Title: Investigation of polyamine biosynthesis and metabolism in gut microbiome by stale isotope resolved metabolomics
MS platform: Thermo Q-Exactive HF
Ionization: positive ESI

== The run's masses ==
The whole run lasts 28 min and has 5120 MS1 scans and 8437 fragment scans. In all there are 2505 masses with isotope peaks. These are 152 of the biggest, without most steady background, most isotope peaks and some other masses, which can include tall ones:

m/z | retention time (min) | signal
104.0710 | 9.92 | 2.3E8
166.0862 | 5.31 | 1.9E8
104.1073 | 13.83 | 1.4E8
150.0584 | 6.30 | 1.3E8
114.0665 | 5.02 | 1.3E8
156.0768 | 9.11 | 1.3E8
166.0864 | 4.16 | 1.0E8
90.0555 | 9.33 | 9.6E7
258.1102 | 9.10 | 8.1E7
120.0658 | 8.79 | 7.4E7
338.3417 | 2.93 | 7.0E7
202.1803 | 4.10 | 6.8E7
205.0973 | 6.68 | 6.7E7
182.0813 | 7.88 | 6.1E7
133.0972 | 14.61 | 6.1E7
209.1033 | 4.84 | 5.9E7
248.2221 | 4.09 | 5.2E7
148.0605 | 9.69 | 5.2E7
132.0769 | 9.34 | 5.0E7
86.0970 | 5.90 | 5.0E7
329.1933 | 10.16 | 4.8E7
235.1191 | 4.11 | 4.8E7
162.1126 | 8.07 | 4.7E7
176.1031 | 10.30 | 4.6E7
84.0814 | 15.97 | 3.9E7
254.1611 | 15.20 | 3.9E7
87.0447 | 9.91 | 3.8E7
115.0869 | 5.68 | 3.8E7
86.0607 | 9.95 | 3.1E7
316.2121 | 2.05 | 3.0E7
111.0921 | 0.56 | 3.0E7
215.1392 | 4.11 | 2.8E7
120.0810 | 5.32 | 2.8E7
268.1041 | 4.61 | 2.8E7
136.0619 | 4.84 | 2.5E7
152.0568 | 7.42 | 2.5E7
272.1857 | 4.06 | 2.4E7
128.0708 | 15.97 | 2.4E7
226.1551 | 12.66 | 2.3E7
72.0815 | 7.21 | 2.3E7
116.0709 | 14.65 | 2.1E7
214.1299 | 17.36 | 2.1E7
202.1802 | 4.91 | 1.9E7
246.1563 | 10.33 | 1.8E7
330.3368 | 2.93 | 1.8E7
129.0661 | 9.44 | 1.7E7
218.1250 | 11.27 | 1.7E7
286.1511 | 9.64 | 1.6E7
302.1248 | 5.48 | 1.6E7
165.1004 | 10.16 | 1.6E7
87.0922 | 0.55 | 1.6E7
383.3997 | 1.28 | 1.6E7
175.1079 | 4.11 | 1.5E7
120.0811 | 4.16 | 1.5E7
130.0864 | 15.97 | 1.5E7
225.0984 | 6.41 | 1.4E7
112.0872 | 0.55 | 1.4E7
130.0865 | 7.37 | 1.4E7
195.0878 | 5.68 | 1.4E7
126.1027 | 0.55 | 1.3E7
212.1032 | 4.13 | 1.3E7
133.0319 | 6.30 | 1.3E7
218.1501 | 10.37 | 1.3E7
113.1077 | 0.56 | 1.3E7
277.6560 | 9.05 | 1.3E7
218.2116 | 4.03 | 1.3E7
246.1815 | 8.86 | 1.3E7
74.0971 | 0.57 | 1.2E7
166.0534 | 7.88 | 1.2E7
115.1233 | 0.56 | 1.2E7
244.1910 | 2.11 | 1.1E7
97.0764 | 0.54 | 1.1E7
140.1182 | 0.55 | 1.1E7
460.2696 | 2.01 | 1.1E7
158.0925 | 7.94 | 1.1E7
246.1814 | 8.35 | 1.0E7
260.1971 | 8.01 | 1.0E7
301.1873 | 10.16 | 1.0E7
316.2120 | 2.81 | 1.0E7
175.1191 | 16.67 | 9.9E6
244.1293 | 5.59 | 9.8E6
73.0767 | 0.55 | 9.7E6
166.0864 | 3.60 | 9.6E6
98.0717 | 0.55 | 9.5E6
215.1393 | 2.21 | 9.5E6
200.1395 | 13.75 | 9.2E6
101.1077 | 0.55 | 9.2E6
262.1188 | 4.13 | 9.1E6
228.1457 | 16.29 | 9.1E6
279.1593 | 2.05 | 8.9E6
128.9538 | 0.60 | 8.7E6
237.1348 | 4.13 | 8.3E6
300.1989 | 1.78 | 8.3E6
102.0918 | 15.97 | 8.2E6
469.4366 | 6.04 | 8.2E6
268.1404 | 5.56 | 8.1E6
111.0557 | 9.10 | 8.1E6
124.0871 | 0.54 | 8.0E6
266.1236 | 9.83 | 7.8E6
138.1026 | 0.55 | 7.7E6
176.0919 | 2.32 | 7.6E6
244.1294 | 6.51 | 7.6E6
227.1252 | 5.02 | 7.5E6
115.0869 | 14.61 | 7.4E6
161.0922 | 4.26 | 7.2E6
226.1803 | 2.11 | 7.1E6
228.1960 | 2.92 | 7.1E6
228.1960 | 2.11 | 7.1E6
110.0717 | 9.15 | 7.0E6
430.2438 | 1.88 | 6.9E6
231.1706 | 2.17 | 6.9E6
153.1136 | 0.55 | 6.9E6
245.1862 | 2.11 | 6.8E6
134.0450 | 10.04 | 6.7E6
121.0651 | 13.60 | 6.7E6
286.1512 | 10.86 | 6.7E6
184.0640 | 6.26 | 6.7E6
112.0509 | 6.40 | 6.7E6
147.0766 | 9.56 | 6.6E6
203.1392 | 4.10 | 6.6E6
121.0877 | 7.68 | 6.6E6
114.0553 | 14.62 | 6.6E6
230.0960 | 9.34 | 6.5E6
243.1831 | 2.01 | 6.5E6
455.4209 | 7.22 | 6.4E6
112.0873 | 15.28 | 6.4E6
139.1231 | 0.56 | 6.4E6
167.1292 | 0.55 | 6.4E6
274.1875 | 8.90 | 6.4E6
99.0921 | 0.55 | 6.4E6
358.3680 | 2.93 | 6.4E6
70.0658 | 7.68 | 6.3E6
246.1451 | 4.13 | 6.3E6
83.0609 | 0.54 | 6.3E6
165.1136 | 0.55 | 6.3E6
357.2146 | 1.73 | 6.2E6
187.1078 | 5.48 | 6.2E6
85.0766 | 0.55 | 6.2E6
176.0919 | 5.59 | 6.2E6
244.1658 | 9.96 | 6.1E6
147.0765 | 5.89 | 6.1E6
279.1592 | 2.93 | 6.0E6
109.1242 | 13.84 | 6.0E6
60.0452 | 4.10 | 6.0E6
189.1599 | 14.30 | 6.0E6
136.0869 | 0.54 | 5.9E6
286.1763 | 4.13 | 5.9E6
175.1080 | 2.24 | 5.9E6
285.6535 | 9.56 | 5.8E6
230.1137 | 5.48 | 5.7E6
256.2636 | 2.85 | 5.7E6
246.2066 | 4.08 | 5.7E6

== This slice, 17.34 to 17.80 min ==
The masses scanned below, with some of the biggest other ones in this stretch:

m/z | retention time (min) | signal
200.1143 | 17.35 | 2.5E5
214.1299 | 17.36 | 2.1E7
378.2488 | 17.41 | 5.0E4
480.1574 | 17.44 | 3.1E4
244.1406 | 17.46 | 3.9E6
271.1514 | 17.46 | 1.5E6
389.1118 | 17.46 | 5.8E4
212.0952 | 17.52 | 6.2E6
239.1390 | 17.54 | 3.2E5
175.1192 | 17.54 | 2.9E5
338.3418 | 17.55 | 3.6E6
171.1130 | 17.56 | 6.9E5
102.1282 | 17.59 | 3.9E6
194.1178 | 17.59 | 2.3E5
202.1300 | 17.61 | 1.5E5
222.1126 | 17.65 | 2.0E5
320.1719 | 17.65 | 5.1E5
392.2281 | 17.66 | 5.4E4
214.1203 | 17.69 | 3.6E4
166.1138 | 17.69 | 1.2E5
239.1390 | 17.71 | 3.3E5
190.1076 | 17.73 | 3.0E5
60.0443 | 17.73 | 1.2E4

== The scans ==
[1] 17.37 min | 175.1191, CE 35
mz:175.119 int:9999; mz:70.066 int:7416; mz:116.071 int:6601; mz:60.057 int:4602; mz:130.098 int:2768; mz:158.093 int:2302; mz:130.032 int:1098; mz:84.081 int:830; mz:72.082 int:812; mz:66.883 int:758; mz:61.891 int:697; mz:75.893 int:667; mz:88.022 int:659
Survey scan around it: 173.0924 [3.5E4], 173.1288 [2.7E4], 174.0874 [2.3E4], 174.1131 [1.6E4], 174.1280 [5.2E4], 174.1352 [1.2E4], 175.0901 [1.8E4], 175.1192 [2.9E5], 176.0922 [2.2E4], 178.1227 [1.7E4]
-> Neutral formula C6H14N4O2 ([M+H]+); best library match Arginine, SMILES C(CCC(N)C(=O)O)NC(=N)N.
Assigned peaks: 70.066 C4H8N+; 72.082 C4H10N+; 116.071 C5H10NO2+ (piece *CCCC(N)C(=O)O); 130.098 C5H12N3O+ (CH3NO lost); 158.093 C6H12N3O2+ (NH3 lost); 175.119 precursor

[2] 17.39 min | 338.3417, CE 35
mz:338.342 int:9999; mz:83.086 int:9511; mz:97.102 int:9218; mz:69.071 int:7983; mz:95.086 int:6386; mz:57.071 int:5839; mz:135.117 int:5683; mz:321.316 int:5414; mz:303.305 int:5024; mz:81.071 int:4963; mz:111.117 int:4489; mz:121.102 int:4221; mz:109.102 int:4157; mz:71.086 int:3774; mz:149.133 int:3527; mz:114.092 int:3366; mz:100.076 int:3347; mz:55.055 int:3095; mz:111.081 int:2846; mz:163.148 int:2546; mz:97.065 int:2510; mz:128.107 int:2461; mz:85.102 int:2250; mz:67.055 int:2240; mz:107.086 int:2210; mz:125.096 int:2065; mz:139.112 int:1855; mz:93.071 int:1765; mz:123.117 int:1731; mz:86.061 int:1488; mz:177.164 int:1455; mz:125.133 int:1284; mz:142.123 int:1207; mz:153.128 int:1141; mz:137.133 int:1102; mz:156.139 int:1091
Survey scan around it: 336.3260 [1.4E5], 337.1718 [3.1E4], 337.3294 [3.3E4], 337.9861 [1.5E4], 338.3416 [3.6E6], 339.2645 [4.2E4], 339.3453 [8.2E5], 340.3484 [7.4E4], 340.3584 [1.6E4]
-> The ion is C22H44NO+.
Assigned peaks: 55.055 C4H7+; 57.071 C4H9+; 67.055 C5H7+; 69.071 C5H9+; 71.086 C5H11+; 81.071 C6H9+; 83.086 C6H11+; 85.102 C6H13+; 86.061 C4H8NO+; 93.071 C7H9+; 95.086 C7H11+; 97.065 C6H9O+; 97.102 C7H13+; 100.076 C5H10NO+; 107.086 C8H11+; 109.102 C8H13+; 111.081 C7H11O+; 111.117 C8H15+; 114.092 C6H12NO+; 121.102 C9H13+; 123.117 C9H15+; 125.096 C8H13O+; 125.133 C9H17+; 128.107 C7H14NO+; 135.117 C10H15+; 137.133 C10H17+; 139.112 C9H15O+; 142.123 C8H16NO+; 149.133 C11H17+; 153.128 C10H17O+; 156.139 C9H18NO+; 163.148 C12H19+; 177.164 C13H21+; 303.305 C22H39+ (H2O + NH3 lost); 321.316 C22H41O+ (NH3 lost); 338.342 precursor

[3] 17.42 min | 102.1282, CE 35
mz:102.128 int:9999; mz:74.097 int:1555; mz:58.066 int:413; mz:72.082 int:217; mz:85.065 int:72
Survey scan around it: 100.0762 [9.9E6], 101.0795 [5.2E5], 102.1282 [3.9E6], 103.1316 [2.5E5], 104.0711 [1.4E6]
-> Ion C6H16N+, likely [M+H]+ of C6H15N; structure open. Class: Organonitrogen compounds.
Assigned peaks: 58.066 C3H8N+ (C3H8 lost); 72.082 C4H10N+ (C2H6 lost); 74.097 C4H12N+ (C2H4 lost); 102.128 precursor
Structure candidates for C6H15N [M+H]+, most likely first: Triethylamine, CCN(CC)CC (0.45); none of these (0.55)

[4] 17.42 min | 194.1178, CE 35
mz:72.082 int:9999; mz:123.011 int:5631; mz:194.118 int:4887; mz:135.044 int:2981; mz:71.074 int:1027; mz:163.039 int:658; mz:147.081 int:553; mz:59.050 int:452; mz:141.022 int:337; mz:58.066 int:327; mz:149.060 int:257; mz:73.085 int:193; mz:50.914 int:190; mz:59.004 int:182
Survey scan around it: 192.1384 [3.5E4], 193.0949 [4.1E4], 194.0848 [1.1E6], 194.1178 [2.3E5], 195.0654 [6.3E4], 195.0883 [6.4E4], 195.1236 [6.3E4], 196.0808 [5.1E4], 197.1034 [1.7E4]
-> The ion is C11H16NO2+.
Assigned peaks: 59.050 C3H7O+; 72.082 C4H10N+; 135.044 C8H7O2+ (C3H9N lost); 147.081 C10H11O+ (CH5NO lost); 194.118 precursor

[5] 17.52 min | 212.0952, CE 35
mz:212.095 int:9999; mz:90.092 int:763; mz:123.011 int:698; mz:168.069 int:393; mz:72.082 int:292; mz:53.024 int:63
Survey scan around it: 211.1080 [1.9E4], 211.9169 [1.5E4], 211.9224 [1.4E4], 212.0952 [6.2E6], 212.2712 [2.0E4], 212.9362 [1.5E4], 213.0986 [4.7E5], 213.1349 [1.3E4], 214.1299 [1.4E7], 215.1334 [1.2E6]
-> The ion is C7H18NO4S+. Class: Organic sulfonic acids and derivatives.
Assigned peaks: 72.082 C4H10N+; 90.092 C4H12NO+; 123.011 C3H7O3S+ (C4H11NO lost); 168.069 C5H14NO3S+ (C2H4O lost); 212.095 precursor

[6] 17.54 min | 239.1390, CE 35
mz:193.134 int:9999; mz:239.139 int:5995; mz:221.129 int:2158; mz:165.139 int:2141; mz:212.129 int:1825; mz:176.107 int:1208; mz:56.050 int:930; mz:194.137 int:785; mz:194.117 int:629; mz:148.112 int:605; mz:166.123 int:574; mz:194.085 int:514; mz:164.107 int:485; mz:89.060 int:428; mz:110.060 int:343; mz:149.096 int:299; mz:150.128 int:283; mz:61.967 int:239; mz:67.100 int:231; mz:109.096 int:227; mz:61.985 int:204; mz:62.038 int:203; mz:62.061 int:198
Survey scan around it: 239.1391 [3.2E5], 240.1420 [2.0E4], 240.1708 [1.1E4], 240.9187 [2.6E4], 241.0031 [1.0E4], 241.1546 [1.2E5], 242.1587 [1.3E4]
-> The ion is C12H19N2O3+.
Assigned peaks: 56.050 C3H6N+; 148.112 C10H14N+ (C2H5NO3 lost); 164.107 C10H14NO+ (C2H5NO2 lost); 165.139 C10H17N2+ (C2H2O3 lost); 166.123 C10H16NO+ (C2H3NO2 lost); 176.107 C11H14NO+ (CH5NO2 lost); 193.134 C11H17N2O+ (CH2O2 lost); 194.117 C11H16NO2+ (CH3NO lost); 212.129 C11H18NO3+ (HCN lost); 221.129 C12H17N2O2+ (H2O lost); 239.139 precursor

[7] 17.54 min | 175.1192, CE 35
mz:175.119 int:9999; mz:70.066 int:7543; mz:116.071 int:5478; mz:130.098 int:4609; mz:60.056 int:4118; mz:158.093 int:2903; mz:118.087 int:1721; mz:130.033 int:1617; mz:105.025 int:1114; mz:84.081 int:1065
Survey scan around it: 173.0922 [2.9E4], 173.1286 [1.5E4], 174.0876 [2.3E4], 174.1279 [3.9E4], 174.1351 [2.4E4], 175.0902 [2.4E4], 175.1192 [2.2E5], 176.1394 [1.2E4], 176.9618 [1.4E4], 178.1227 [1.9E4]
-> Neutral formula C6H14N4O2 ([M+H]+); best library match Arginine, SMILES N=C(N)NCCCC(N)C(=O)O.
Assigned peaks: 70.066 C4H8N+; 116.071 C5H10NO2+ (piece *CCCC(N)C(=O)O); 130.098 C5H12N3O+ (CH3NO lost); 158.093 C6H12N3O2+ (NH3 lost); 175.119 precursor

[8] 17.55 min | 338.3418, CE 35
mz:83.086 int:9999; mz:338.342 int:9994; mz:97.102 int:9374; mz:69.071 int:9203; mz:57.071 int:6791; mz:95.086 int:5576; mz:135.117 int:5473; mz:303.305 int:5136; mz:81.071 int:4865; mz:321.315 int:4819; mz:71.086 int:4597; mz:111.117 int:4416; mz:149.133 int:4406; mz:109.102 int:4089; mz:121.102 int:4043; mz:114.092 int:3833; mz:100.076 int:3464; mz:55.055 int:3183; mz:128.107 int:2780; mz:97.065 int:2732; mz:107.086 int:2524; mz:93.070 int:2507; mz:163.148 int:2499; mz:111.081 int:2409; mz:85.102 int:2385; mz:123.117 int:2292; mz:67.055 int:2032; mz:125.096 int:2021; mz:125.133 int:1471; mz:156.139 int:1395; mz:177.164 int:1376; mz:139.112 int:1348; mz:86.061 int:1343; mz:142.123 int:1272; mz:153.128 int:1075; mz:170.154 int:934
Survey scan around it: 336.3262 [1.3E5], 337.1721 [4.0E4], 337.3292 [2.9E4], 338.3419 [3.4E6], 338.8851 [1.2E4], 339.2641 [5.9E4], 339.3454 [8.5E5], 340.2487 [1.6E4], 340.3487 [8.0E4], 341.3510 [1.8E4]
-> The ion is C22H44NO+.
Assigned peaks: 55.055 C4H7+; 57.071 C4H9+; 67.055 C5H7+; 69.071 C5H9+; 71.086 C5H11+; 81.071 C6H9+; 83.086 C6H11+; 85.102 C6H13+; 86.061 C4H8NO+; 93.070 C7H9+; 95.086 C7H11+; 97.065 C6H9O+; 97.102 C7H13+; 100.076 C5H10NO+; 107.086 C8H11+; 109.102 C8H13+; 111.081 C7H11O+; 111.117 C8H15+; 114.092 C6H12NO+; 121.102 C9H13+; 123.117 C9H15+; 125.096 C8H13O+; 125.133 C9H17+; 128.107 C7H14NO+; 135.117 C10H15+; 139.112 C9H15O+; 142.123 C8H16NO+; 149.133 C11H17+; 153.128 C10H17O+; 156.139 C9H18NO+; 163.148 C12H19+; 170.154 C10H20NO+; 177.164 C13H21+; 303.305 C22H39+ (H2O + NH3 lost); 321.315 C22H41O+ (NH3 lost); 338.342 precursor

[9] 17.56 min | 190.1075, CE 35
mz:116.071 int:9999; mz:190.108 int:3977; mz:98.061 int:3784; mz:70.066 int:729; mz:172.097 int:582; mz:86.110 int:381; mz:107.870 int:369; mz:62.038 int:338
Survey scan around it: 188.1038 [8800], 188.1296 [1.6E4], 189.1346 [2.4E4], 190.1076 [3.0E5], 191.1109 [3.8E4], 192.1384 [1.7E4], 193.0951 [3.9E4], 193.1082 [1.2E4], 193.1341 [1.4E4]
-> The ion is C8H16NO4+.
Assigned peaks: 70.066 C4H8N+; 98.061 C5H8NO+ (C3H8O3 lost); 116.071 C5H10NO2+ (C3H6O2 lost); 172.097 C8H14NO3+ (H2O lost); 190.108 precursor

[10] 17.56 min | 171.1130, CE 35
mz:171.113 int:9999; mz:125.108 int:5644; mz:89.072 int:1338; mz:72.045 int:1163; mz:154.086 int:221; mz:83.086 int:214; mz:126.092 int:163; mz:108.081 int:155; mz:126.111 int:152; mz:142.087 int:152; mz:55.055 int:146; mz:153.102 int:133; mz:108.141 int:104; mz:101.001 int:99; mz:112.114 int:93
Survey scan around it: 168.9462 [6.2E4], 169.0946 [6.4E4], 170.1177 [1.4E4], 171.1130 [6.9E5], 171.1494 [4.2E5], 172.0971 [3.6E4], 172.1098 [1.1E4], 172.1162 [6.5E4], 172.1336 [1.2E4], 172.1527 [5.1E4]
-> The ion is C8H15N2O2+.
Assigned peaks: 72.045 C3H6NO+ (C5H9NO lost); 89.072 C3H9N2O+ (C5H6O lost); 125.108 C7H13N2+ (CH2O2 lost); 171.113 precursor

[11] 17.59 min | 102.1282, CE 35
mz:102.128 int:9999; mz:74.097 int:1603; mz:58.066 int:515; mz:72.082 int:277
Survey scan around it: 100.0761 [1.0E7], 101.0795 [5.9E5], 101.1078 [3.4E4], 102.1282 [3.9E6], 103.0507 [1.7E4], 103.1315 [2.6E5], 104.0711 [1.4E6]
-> Ion C6H16N+, likely [M+H]+ of C6H15N; structure open.
Assigned peaks: 58.066 C3H8N+ (C3H8 lost); 72.082 C4H10N+ (C2H6 lost); 74.097 C4H12N+ (C2H4 lost); 102.128 precursor
Structure candidates for C6H15N [M+H]+, most likely first: Triethylamine, CCN(CC)CC (0.45); none of these (0.55)

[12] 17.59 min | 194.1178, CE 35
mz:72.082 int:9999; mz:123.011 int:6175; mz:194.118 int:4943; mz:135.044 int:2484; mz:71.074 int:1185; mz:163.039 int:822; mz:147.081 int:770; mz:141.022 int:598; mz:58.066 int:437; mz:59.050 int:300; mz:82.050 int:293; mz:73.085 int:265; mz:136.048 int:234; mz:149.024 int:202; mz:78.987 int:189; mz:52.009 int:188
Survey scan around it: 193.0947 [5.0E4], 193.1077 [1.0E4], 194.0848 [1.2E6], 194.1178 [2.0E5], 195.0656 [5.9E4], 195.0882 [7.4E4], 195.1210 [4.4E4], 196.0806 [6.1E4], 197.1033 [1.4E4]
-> The ion is C11H16NO2+.
Assigned peaks: 58.066 C3H8N+; 72.082 C4H10N+; 135.044 C8H7O2+ (C3H9N lost); 147.081 C10H11O+ (CH5NO lost); 194.118 precursor

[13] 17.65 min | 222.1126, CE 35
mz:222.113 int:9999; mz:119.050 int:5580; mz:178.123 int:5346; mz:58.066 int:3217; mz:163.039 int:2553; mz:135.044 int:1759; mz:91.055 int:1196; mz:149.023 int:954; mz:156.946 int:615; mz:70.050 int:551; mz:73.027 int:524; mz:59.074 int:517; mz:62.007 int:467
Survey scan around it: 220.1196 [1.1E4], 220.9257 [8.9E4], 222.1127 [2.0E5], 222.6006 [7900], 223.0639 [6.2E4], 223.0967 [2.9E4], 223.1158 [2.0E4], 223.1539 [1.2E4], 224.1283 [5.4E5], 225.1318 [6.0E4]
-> The ion is C12H16NO3+.
Assigned peaks: 58.066 C3H8N+; 91.055 C7H7+; 119.050 C8H7O+; 135.044 C8H7O2+ (C4H9NO lost); 149.023 C8H5O3+ (C4H11N lost); 163.039 C9H7O3+ (C3H9N lost); 178.123 C11H16NO+ (CO2 lost); 222.113 precursor
Structure candidates for C12H16NO3 [M]+, most likely first: C[N+](C)(C)CC(=O)c1ccc(C(=O)O)cc1 (in silico) (0.09); C[N+](C)(C)C(C(=O)O)C(=O)c1ccccc1 (in silico) (0.07); none of these (0.84)

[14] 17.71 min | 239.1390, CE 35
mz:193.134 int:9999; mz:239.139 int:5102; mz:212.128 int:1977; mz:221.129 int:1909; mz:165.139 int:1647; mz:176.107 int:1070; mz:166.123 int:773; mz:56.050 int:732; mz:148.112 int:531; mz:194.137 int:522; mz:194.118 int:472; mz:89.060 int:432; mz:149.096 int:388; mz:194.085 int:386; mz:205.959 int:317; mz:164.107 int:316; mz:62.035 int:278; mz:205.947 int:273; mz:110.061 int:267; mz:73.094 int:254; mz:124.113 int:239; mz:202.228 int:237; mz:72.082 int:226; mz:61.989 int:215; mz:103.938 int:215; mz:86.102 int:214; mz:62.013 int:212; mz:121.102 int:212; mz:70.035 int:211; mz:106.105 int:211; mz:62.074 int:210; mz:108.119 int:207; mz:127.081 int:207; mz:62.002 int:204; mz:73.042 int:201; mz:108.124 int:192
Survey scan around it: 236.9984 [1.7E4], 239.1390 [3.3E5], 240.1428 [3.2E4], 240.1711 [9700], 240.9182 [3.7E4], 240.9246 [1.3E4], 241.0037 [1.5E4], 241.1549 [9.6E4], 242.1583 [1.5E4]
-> The ion is C12H19N2O3+.
Assigned peaks: 56.050 C3H6N+; 148.112 C10H14N+ (C2H5NO3 lost); 165.139 C10H17N2+ (C2H2O3 lost); 166.123 C10H16NO+ (C2H3NO2 lost); 176.107 C11H14NO+ (CH5NO2 lost); 193.134 C11H17N2O+ (CH2O2 lost); 194.118 C11H16NO2+ (CH3NO lost); 212.128 C11H18NO3+ (HCN lost); 221.129 C12H17N2O2+ (H2O lost); 239.139 precursor

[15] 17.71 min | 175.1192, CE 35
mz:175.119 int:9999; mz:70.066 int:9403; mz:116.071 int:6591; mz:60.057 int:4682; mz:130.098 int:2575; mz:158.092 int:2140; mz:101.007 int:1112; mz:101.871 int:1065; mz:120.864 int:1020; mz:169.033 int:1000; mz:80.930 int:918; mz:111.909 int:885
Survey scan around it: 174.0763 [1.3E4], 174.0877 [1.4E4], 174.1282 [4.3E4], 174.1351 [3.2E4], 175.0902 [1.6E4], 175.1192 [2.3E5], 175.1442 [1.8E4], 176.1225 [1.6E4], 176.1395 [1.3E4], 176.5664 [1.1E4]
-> Level 2: Arginine | C6H14N4O2 | [M+H]+ | NC(=N)NCCCC(N)C(=O)O.
Assigned peaks: 70.066 C4H8N+; 116.071 C5H10NO2+ (piece *CCCC(N)C(=O)O); 130.098 C5H12N3O+ (CH3NO lost); 158.092 C6H12N3O2+ (NH3 lost); 175.119 precursor

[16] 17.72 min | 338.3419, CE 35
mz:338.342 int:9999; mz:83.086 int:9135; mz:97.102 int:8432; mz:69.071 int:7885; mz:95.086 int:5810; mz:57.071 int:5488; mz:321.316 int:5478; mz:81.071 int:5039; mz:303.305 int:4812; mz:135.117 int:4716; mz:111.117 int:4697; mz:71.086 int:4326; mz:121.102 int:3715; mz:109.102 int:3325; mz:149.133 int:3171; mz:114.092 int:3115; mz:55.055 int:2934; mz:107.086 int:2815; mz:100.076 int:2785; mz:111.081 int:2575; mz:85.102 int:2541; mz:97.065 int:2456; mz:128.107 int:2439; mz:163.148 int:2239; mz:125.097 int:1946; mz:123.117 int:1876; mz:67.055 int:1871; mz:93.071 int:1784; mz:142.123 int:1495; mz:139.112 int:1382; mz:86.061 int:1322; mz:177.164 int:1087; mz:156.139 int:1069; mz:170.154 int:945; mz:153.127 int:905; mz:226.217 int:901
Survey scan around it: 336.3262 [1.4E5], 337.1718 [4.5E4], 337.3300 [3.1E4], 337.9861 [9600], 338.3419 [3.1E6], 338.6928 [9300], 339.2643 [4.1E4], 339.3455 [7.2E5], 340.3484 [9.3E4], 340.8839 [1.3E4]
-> The ion is C22H44NO+.
Assigned peaks: 55.055 C4H7+; 57.071 C4H9+; 67.055 C5H7+; 69.071 C5H9+; 71.086 C5H11+; 81.071 C6H9+; 83.086 C6H11+; 85.102 C6H13+; 86.061 C4H8NO+; 93.071 C7H9+; 95.086 C7H11+; 97.065 C6H9O+; 97.102 C7H13+; 100.076 C5H10NO+; 107.086 C8H11+; 109.102 C8H13+; 111.081 C7H11O+; 111.117 C8H15+; 114.092 C6H12NO+; 121.102 C9H13+; 123.117 C9H15+; 125.097 C8H13O+; 128.107 C7H14NO+; 135.117 C10H15+; 139.112 C9H15O+; 142.123 C8H16NO+; 149.133 C11H17+; 153.127 C10H17O+; 156.139 C9H18NO+; 163.148 C12H19+; 170.154 C10H20NO+; 177.164 C13H21+; 226.217 C14H28NO+; 303.305 C22H39+ (H2O + NH3 lost); 321.316 C22H41O+ (NH3 lost); 338.342 precursor

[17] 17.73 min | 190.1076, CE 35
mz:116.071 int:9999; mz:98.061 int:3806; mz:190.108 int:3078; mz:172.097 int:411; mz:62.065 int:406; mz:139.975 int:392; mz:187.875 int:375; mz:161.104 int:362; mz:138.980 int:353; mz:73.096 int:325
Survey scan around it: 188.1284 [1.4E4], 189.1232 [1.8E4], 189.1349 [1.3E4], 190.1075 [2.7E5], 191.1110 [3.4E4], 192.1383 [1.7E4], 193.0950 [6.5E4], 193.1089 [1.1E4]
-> The ion is C8H16NO4+.
Assigned peaks: 98.061 C5H8NO+ (C3H8O3 lost); 116.071 C5H10NO2+ (C3H6O2 lost); 172.097 C8H14NO3+ (H2O lost); 190.108 precursor

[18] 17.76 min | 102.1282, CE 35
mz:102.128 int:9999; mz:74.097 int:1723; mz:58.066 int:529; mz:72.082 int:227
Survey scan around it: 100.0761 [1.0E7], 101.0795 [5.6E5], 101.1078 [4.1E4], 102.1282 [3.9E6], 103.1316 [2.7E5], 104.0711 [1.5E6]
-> Ion C6H16N+, likely [M+H]+ of C6H15N; structure open.
Assigned peaks: 58.066 C3H8N+ (C3H8 lost); 72.082 C4H10N+ (C2H6 lost); 74.097 C4H12N+ (C2H4 lost); 102.128 precursor
Structure candidates for C6H15N [M+H]+, most likely first: Triethylamine, CCN(CC)CC (0.45); none of these (0.55)

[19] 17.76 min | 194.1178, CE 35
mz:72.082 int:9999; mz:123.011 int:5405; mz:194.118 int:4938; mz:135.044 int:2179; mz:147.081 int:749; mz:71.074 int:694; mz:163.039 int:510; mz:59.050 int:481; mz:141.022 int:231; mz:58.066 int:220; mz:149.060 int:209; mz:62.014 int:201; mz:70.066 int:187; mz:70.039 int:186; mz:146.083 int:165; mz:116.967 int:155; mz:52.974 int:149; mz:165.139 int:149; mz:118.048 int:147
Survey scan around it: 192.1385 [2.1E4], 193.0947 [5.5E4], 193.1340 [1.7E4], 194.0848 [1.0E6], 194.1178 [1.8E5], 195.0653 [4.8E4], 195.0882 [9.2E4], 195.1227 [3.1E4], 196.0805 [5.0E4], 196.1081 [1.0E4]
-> The ion is C11H16NO2+.
Assigned peaks: 59.050 C3H7O+; 72.082 C4H10N+; 135.044 C8H7O2+ (C3H9N lost); 147.081 C10H11O+ (CH5NO lost); 194.118 precursor

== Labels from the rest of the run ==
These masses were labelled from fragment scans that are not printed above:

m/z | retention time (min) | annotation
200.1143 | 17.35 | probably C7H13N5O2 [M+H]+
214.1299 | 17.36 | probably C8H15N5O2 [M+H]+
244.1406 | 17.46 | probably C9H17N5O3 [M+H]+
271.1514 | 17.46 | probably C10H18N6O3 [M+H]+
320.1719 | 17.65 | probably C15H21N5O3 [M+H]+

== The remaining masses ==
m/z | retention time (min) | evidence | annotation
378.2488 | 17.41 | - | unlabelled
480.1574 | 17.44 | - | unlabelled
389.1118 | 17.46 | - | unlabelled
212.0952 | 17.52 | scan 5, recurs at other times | C7H18NO4S+ (perhaps background, or a peak's tail)
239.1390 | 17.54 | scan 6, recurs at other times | C12H19N2O3+ (perhaps background, or a peak's tail)
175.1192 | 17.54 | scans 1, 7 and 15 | putatively Arginine, C6H14N4O2 [M+H]+
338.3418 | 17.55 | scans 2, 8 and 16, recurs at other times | C22H44NO+ (perhaps background, or a peak's tail)
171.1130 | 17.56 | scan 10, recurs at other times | C8H15N2O2+ (perhaps background, or a peak's tail)
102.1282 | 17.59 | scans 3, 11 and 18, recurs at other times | probably C6H15N [M+H]+ (perhaps background, or a peak's tail)
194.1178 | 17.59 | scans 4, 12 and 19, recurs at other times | C11H16NO2+ (perhaps background, or a peak's tail)
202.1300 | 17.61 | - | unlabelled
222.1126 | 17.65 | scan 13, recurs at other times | C12H16NO3+ (perhaps background, or a peak's tail)
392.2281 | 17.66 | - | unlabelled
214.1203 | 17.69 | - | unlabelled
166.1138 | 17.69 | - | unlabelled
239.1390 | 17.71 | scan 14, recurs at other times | C12H19N2O3+ (perhaps background, or a peak's tail)
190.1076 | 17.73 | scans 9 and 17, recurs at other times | C8H16NO4+ (perhaps background, or a peak's tail)
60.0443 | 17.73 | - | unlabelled